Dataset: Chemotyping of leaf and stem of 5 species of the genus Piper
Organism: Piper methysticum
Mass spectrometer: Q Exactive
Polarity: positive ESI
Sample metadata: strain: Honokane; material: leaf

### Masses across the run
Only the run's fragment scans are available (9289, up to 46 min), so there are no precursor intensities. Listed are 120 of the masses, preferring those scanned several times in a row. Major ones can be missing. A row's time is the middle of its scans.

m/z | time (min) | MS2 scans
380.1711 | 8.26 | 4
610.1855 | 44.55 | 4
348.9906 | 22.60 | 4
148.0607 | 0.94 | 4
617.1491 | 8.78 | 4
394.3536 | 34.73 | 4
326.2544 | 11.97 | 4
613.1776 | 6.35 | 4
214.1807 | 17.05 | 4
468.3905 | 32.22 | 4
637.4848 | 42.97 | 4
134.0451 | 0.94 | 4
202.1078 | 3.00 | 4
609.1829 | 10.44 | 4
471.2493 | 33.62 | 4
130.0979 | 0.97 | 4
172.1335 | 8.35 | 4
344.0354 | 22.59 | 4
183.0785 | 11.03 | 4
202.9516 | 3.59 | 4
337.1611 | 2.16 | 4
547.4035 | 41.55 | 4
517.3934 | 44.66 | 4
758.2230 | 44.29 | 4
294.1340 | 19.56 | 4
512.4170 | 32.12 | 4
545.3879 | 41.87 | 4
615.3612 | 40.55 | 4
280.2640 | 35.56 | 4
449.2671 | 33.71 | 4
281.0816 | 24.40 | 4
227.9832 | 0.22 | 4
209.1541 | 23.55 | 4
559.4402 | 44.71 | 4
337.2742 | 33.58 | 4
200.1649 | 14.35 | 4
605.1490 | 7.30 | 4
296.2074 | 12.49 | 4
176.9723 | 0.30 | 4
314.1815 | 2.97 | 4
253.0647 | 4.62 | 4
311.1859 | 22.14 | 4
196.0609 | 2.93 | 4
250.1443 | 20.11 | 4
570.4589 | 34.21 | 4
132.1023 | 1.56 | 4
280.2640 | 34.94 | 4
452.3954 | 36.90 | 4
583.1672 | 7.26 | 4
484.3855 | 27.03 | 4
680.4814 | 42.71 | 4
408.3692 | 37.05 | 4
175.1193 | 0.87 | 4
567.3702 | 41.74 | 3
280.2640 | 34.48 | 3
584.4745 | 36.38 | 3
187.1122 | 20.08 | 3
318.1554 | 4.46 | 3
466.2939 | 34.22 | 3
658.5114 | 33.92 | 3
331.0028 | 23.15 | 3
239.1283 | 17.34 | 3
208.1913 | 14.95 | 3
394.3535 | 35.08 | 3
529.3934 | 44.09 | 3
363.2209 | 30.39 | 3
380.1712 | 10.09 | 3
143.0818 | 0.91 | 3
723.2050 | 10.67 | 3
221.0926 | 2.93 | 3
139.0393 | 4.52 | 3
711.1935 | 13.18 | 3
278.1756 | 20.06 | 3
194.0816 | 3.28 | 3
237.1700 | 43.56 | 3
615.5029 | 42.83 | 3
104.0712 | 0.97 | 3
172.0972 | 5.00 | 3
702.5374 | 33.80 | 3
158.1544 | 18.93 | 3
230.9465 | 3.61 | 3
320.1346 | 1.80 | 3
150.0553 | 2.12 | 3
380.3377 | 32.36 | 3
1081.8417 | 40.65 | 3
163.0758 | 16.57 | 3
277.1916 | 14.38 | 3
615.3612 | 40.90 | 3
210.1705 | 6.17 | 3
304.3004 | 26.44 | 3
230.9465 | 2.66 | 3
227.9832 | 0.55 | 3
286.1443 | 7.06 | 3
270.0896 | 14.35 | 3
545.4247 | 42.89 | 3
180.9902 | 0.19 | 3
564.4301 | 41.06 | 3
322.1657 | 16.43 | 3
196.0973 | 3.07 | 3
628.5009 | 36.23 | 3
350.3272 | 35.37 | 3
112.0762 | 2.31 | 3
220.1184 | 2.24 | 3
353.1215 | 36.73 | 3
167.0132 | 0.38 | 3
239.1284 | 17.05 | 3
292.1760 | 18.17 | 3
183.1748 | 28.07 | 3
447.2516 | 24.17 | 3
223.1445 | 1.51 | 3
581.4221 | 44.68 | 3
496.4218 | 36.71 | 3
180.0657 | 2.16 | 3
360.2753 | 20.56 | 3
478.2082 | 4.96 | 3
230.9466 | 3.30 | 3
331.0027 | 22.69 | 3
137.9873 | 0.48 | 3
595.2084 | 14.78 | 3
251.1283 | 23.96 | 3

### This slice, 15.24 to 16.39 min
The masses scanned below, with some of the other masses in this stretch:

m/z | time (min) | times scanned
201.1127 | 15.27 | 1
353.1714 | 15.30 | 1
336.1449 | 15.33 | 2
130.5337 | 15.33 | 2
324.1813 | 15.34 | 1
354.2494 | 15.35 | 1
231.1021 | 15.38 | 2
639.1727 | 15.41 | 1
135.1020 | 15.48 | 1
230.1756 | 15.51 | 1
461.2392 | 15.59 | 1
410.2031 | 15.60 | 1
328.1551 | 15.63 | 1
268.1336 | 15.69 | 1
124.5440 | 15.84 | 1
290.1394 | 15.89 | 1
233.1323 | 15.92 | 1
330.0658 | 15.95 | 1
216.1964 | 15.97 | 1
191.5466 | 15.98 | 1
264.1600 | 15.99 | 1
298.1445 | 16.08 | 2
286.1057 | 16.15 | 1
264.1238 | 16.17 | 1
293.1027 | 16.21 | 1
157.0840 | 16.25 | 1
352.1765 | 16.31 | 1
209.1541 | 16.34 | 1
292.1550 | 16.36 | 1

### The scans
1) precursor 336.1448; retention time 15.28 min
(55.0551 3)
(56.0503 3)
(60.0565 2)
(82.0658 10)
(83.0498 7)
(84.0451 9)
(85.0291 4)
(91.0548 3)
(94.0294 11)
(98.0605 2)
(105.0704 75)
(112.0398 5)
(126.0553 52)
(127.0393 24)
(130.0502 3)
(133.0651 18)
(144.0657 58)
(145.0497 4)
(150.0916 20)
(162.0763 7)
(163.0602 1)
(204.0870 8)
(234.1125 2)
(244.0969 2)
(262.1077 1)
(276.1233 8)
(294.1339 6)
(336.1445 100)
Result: Fragment formulas: 144.0657 C6H10NO3+, 127.0393 C6H7O3+, 126.0553 C6H8NO2+, 105.0704 C8H9+. Ion formula C17H22NO6+; adduct and structure open. Confidence 0.98.

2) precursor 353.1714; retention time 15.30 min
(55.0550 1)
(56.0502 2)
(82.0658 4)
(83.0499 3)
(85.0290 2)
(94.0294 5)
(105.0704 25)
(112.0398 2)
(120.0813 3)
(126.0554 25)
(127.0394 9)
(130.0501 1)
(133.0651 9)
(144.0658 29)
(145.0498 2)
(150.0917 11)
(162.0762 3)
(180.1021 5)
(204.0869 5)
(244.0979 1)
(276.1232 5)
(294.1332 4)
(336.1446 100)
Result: Ion formula C17H25N2O6+; adduct and structure open. Confidence 0.98.

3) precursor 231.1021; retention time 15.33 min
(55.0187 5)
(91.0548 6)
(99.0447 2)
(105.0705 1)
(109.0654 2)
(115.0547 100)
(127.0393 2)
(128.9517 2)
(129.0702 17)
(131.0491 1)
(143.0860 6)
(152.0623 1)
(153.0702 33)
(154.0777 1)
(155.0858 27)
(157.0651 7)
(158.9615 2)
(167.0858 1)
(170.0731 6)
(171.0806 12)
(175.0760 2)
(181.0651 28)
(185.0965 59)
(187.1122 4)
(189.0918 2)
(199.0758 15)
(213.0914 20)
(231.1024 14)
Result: Fragments: 213.0914 C14H13O2+, 185.0965 C13H13O+, 181.0651 C13H9O+, 155.0858 C12H11+, 153.0702 C12H9+, 115.0547 C9H7+. Neutral formula C14H14O3 ([M+H]+); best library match Kawain, SMILES COC1=CC(=O)OC(C=Cc2ccccc2)C1. (Phenylpropanoids and polyketides > Kavalactones)

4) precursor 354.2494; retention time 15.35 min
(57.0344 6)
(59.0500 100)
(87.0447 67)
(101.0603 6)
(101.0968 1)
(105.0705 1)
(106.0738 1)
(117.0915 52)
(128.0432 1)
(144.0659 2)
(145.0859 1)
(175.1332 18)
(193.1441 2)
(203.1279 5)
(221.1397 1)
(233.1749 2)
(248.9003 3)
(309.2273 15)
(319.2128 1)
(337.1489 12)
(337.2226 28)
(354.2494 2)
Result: Assigned ions: 337.2226 C16H33O7+, 309.2273 C15H33O6+, 175.1332 C9H19O3+, 117.0915 C6H13O2+, 87.0447 C4H7O2+, 59.0500 C3H7O+. Ion C16H36NO7+, likely [M+NH4]+ of C16H32O7; structure open. Confidence 0.98.
Chance of each structure for C16H32O7 [M+NH4]+:
- CC(O)COC(C)COC(C)COC(C)COC(C)COC=O (in silico) 0.11
- CC(COC(C)COC(C)COC(C)COC(C)CO)OC=O (in silico) 0.05
- none of these 0.84

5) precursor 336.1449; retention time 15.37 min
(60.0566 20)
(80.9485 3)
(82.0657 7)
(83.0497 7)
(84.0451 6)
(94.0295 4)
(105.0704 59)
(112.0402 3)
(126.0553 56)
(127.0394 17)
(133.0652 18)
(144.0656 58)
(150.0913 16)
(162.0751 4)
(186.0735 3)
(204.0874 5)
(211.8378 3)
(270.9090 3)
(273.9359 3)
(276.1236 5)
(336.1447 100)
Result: Ion formula C17H22NO6+; adduct and structure open. Confidence 0.98.

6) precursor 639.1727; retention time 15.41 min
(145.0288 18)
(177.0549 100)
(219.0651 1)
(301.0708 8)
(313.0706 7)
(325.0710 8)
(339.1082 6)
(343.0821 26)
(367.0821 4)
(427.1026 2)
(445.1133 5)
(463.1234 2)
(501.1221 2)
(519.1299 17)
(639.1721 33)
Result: Assigned product ions: 519.1299 C28H23O10+, 343.0821 C18H15O7+, 177.0549 C10H9O3+, 145.0288 C9H5O2+. [M+H]+ of C32H30O14; a weak lead is Isoscoparin 2''-O-ferulate, COc1cc(C=CC(=O)OC2C(c3c(O)cc4oc(-c5ccc(O)c(OC)c5)cc(=O)c4c3O)OC(CO)C(O)C2O)ccc1O or something close to it. Confidence 0.52. Class: Flavonoids.
Chance of each structure for C32H30O14 [M+H]+:
- Isoscoparin 2''-O-ferulate, COc1cc(C=CC(=O)OC2C(c3c(O)cc4oc(-c5ccc(O)c(OC)c5)cc(=O)c4c3O)OC(CO)C(O)C2O)ccc1O 0.10
- COc1cc(C=CC(=O)OCC2OC(c3c(O)cc4oc(-c5ccc(O)c(OC)c5)cc(=O)c4c3O)C(O)C(O)C2O)ccc1O (in silico) 0.03
- none of these 0.87

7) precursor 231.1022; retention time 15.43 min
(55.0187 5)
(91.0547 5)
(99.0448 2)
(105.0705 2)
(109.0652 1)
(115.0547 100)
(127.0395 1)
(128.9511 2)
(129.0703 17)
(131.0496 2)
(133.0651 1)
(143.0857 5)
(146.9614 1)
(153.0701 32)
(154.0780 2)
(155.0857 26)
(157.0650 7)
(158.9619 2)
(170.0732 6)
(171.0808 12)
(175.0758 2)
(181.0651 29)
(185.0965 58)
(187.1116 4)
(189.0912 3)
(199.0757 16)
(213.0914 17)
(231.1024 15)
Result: Losses: CH2O2 (formic acid (or H2O + CO)) to 185.0965. C14H14O3, seen as [M+H]+. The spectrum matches Kawain, COC1=CC(=O)OC(C=Cc2ccccc2)C1 (MSI level 2). Class: Phenylpropanoids and polyketides > Kavalactones.

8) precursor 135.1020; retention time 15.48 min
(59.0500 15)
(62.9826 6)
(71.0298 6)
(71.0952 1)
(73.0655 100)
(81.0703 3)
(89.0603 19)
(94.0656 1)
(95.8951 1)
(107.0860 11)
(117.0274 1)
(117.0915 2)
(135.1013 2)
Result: Mass differences fit C2H6O to 89.0603. Assigned ions: 89.0603 C4H9O2+, 73.0655 C4H9O+. [M+H]+ of C6H14O3; a weak lead is 2-(2-Ethoxyethoxy)ethanol, CCOCCOCCO or something close to it. Confidence 0.52. Class: Organooxygen compounds.
Chance of each structure for C6H14O3 [M+H]+:
- 2-(2-Ethoxyethoxy)ethanol, CCOCCOCCO 0.47
- none of these 0.53

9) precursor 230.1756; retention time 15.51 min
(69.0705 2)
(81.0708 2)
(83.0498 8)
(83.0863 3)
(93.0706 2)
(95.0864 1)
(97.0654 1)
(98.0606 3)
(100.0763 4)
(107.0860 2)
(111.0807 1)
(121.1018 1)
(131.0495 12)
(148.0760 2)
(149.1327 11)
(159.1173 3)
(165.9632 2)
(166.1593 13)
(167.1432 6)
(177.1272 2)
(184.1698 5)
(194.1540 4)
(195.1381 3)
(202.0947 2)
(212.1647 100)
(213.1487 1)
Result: Assigned ions: 212.1647 C12H22NO2+, 166.1593 C11H20N+, 149.1327 C11H17+, 83.0498 C5H7O+. Ion C12H24NO3+, likely [M+H]+ of C12H23NO3; structure open. Confidence 0.96. Class: Fatty Acyls.
Chance of each structure for C12H23NO3 [M+H]+:
- 12-amino-12-oxododecanoic acid, NC(=O)CCCCCCCCCCC(=O)O (in silico) 0.21
- none of these 0.79

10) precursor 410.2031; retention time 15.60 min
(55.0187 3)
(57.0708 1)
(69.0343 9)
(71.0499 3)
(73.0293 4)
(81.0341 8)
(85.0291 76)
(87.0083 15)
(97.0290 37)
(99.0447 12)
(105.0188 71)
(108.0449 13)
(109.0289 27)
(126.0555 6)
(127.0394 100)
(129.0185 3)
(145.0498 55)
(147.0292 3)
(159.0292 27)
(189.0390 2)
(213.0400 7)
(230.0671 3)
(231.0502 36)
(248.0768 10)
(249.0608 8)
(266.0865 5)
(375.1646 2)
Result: Peaks explained: 127.0394 C6H7O3+, 105.0188 C3H5O4+, 85.0291 C4H5O2+. Ion C17H32NO10+, likely [M+NH4]+ of C17H28O10; structure open. Confidence 0.91.
Chance of each structure for C17H28O10 [M+NH4]+:
- CCCCCCCC(=O)OC1OC(COC(=O)CC(=O)O)C(O)C(O)C1O (in silico) 0.19
- none of these 0.81

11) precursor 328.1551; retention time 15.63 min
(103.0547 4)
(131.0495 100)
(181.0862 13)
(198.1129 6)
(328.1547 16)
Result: Assigned ions: 198.1129 C10H16NO3+, 181.0862 C10H13O3+, 131.0495 C9H7O+, 103.0547 C8H7+. Ion formula C19H22NO4+; adduct and structure open. Confidence 1.00. Class: Cinnamic acids and derivatives.

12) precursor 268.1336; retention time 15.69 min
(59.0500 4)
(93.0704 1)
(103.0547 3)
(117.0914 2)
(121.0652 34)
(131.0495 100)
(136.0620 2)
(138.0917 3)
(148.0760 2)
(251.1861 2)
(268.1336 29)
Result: Fragments: 131.0495 C9H7O+, 121.0652 C8H9O+. Ion formula C17H18NO2+; adduct and structure open. Confidence 1.00. Class: Cinnamic acids and derivatives.

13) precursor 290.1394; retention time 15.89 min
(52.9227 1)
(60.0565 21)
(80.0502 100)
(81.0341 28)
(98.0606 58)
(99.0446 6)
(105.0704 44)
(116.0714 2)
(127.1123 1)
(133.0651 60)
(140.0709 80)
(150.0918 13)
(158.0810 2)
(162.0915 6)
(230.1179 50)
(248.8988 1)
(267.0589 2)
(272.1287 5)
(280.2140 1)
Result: Assigned product ions: 140.0709 C7H10NO2+, 133.0651 C9H9O+, 80.0502 C5H6N+. Ion formula C16H20NO4+; adduct and structure open. Confidence 1.00.

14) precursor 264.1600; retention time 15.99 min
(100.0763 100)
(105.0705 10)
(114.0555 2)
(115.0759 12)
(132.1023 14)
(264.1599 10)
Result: Ion C15H22NO3+, likely [M+H]+ of C15H21NO3; structure open. Confidence 0.97.

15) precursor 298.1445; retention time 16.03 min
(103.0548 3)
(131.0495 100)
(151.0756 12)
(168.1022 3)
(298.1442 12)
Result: Fragment formulas: 151.0756 C9H11O2+, 131.0495 C9H7O+. Ion formula C18H20NO3+; adduct and structure open. Confidence 1.00.

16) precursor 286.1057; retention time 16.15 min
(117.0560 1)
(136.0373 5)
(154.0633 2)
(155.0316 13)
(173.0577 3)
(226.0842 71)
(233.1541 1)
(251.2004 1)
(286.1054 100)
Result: Mass differences fit C2H4O2 to 226.0842. Fragment formulas: 226.0842 C12H13NNaO2+, 155.0316 C5H8NaO4+. Tentative composition C14H17NNaO4+. Confidence 0.53.

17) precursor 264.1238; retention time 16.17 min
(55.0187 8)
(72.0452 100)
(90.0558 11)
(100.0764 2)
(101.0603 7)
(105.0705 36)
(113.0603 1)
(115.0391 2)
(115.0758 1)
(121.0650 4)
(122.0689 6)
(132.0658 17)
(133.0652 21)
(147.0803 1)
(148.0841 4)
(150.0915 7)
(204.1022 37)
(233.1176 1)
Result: Mass differences fit C2H4O2 to 204.1022. Assigned product ions: 204.1022 C12H14NO2+, 105.0705 C8H9+, 72.0452 C3H6NO+. Ion C14H18NO4+, likely [M+H]+ of C14H17NO4; structure open. Confidence 0.77.

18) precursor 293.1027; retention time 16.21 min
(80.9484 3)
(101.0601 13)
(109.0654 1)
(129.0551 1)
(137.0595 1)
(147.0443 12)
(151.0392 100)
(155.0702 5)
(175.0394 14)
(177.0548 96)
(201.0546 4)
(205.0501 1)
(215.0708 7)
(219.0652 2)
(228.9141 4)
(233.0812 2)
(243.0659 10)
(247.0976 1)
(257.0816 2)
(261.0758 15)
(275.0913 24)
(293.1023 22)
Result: Assigned product ions: 177.0548 C10H9O3+, 151.0392 C8H7O3+. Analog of 7,8-dihydromethysticin (COC1=CC(=O)OC(CCc2ccc3c(c2)OCO3)C1); mass difference +15.9949, +O. That gives C15H16O6 ([M+H]+). Most simply an extra oxygen (hydroxylated or oxidized form), position undetermined. The link is tentative.

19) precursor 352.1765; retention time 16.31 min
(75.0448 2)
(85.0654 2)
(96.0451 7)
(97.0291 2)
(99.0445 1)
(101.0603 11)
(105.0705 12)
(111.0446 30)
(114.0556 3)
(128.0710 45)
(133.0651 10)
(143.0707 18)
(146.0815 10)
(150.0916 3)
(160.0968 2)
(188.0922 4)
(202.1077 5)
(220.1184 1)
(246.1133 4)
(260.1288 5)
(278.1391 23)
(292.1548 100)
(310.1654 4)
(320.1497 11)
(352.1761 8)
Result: Mass differences fit CH4O to 320.1497, C2H4O2 to 292.1548. Peaks explained: 292.1548 C16H22NO4+, 128.0710 C6H10NO2+, 111.0446 C6H7O2+. Ion C18H26NO6+, likely [M+H]+ of C18H25NO6; structure open. Confidence 0.71.

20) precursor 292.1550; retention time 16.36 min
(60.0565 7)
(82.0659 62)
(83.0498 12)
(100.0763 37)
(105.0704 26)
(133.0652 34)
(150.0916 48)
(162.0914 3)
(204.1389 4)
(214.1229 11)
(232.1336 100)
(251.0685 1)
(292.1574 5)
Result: Assigned ions: 232.1336 C14H18NO2+, 150.0916 C9H12NO+, 82.0659 C5H8N+. Ion formula C16H22NO4+; adduct and structure open. Confidence 0.99.

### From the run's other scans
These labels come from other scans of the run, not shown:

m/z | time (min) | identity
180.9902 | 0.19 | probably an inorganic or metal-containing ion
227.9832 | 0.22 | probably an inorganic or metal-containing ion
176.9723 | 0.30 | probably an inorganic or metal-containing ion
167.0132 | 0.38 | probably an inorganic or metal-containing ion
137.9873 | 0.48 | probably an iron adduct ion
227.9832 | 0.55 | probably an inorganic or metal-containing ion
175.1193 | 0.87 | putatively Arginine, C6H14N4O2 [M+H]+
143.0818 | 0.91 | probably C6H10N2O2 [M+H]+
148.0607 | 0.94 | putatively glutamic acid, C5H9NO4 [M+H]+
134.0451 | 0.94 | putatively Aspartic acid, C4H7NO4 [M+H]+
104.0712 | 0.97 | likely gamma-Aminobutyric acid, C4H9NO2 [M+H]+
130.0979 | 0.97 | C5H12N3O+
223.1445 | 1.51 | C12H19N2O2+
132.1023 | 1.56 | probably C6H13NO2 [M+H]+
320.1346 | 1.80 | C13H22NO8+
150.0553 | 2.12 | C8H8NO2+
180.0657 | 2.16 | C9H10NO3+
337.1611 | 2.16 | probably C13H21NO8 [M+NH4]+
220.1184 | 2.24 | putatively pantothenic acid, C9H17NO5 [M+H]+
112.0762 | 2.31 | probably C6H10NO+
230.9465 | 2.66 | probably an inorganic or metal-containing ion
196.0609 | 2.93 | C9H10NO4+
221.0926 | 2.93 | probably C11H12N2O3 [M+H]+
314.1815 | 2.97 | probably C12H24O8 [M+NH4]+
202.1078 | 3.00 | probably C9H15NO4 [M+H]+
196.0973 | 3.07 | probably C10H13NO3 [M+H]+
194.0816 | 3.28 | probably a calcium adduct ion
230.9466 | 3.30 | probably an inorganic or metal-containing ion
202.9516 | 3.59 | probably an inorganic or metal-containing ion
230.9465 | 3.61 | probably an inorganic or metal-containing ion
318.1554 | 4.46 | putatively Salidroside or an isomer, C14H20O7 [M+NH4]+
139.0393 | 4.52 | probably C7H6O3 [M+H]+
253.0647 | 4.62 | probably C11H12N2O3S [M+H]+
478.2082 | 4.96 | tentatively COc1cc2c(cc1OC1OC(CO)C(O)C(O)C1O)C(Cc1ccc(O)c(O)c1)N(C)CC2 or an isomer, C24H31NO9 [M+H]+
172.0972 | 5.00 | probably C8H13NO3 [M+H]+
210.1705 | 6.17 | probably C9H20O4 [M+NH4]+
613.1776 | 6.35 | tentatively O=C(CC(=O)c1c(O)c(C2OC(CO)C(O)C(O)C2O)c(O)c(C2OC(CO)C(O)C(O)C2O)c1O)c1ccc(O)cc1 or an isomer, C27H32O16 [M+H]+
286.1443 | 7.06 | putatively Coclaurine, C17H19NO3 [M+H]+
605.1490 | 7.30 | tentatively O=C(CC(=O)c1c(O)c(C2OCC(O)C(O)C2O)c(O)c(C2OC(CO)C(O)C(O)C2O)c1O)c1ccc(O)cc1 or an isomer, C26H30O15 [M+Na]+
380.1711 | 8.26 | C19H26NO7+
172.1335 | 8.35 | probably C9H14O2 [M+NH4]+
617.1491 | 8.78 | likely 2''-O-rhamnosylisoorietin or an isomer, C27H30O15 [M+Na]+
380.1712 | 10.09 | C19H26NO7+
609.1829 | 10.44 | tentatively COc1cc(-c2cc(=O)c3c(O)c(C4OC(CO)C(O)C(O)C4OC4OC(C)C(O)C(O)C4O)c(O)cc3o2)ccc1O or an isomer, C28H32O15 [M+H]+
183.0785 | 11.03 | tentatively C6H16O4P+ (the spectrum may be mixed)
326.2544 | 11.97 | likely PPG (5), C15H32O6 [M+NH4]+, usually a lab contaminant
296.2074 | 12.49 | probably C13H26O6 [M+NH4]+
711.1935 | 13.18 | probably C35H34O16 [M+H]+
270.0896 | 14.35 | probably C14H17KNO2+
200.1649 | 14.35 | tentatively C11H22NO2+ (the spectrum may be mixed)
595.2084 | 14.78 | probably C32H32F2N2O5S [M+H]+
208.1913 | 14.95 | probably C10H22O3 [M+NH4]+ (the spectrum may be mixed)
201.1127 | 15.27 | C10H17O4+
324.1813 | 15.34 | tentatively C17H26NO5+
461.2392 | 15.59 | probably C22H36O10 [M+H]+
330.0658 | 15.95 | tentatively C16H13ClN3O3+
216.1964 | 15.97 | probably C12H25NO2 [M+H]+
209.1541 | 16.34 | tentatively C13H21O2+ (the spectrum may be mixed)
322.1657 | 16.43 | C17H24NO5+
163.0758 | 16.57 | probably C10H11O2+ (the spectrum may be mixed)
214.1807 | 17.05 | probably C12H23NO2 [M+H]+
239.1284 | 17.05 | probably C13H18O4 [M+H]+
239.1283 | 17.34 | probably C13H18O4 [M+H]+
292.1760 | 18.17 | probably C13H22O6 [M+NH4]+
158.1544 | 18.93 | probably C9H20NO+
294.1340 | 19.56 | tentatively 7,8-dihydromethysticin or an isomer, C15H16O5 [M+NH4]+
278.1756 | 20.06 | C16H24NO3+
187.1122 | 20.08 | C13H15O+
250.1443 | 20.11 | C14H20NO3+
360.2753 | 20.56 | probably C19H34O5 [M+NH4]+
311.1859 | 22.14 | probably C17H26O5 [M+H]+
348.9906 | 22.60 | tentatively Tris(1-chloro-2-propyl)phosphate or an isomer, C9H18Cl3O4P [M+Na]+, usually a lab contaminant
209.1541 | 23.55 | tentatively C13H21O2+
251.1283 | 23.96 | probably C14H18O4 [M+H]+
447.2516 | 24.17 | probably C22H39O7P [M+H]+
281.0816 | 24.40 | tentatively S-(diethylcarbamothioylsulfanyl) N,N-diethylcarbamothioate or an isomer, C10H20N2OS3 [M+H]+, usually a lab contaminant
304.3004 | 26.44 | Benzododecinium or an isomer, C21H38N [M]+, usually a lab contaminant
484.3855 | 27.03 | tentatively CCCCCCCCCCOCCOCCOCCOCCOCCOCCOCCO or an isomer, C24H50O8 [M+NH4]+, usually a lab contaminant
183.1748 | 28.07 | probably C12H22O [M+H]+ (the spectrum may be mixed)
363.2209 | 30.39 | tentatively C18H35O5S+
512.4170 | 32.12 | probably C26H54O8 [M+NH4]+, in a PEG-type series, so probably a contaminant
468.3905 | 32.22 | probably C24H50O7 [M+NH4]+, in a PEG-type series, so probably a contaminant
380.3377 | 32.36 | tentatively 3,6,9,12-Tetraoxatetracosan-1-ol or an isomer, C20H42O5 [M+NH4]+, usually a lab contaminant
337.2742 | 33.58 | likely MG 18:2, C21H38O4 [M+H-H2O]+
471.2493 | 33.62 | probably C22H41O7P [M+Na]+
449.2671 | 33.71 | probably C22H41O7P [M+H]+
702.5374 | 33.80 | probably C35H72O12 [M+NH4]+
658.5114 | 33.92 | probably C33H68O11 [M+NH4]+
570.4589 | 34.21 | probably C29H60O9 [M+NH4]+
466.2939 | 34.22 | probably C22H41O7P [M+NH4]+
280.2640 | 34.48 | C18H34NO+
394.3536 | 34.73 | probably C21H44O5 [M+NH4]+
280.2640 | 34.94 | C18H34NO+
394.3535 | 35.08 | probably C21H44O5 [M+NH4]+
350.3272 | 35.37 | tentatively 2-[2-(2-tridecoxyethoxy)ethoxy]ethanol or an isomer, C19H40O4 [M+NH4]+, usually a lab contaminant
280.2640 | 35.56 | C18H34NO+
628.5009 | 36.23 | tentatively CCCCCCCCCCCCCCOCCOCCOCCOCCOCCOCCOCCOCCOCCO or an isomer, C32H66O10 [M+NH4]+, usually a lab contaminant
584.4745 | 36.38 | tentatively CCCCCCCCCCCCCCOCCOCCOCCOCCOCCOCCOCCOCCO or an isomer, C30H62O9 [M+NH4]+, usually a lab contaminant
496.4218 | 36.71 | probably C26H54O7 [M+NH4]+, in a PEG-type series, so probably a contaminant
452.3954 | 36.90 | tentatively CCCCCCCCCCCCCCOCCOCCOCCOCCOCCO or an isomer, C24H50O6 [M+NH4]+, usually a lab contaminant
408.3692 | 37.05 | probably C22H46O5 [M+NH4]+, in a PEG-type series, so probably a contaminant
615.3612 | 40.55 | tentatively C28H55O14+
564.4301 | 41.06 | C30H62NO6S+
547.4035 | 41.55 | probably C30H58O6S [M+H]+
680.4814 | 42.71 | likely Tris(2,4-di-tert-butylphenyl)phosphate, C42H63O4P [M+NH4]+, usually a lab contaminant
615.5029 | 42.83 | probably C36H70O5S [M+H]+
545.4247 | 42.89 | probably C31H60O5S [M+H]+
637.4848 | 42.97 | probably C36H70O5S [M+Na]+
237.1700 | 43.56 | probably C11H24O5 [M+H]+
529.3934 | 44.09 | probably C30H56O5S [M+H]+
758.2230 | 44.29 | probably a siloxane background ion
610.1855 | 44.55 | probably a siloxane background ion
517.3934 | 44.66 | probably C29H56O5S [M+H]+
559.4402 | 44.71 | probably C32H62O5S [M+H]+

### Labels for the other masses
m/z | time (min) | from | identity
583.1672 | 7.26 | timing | probably [M+H]+ of the molecule that gives 605.1490 (C26H30O15)
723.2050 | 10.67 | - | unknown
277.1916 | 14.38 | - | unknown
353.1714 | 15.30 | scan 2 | C17H25N2O6+
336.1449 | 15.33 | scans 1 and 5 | C17H22NO6+
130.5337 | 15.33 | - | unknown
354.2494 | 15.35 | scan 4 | probably C16H32O7 [M+NH4]+
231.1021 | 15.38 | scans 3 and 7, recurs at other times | putatively Kawain, C14H14O3 [M+H]+ (perhaps background, or a peak's tail)
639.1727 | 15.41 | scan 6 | tentatively Isoscoparin 2''-O-ferulate or an isomer, C32H30O14 [M+H]+
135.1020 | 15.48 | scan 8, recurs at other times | tentatively 2-(2-Ethoxyethoxy)ethanol or an isomer, C6H14O3 [M+H]+, usually a lab contaminant (perhaps background, or a peak's tail)
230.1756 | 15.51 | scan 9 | probably C12H23NO3 [M+H]+
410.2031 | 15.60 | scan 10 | probably C17H28O10 [M+NH4]+
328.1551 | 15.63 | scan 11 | C19H22NO4+
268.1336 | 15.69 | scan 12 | C17H18NO2+
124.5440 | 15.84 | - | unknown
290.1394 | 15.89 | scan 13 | C16H20NO4+
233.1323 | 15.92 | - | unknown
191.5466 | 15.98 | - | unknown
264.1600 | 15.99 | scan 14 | probably C15H21NO3 [M+H]+
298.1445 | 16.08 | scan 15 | C18H20NO3+
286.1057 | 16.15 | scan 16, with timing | probably [M+Na]+ of the molecule that gives 264.1238 (C14H17NO4)
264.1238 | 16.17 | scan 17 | probably C14H17NO4 [M+H]+
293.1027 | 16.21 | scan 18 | probably C15H16O6 [M+H]+
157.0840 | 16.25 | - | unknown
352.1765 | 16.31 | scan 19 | probably C18H25NO6 [M+H]+
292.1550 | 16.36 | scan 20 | C16H22NO4+
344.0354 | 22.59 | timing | probably [M+NH4]+ of the molecule that gives 348.9906 (tentatively Tris(1-chloro-2-propyl)phosphate or an isomer), usually a lab contaminant
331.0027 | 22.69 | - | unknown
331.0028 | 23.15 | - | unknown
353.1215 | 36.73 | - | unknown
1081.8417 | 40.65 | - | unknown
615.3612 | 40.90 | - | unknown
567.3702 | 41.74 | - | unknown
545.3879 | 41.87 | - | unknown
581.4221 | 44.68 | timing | probably [M+Na]+ of the molecule that gives 559.4402 (C32H62O5S)

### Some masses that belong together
- At 7.30 min, 2 masses probably come from one molecule, tentatively O=C(CC(=O)c1c(O)c(C2OCC(O)C(O)C2O)c(O)c(C2OC(CO)C(O)C(O)C2O)c1O)c1ccc(O)cc1 or an isomer (C26H30O15): 605.1490 [M+Na]+ and 583.1672 [M+H]+.
- At 16.17 min, 2 masses probably come from one molecule, C14H17NO4: 264.1238 [M+H]+ and 286.1057 [M+Na]+.
- At 22.60 min, 2 masses probably come from one molecule, tentatively Tris(1-chloro-2-propyl)phosphate or an isomer (C9H18Cl3O4P), usually a lab contaminant: 348.9906 [M+Na]+ and 344.0354 [M+NH4]+.
- At 44.71 min, 2 masses probably come from one molecule, C32H62O5S: 559.4402 [M+H]+ and 581.4221 [M+Na]+.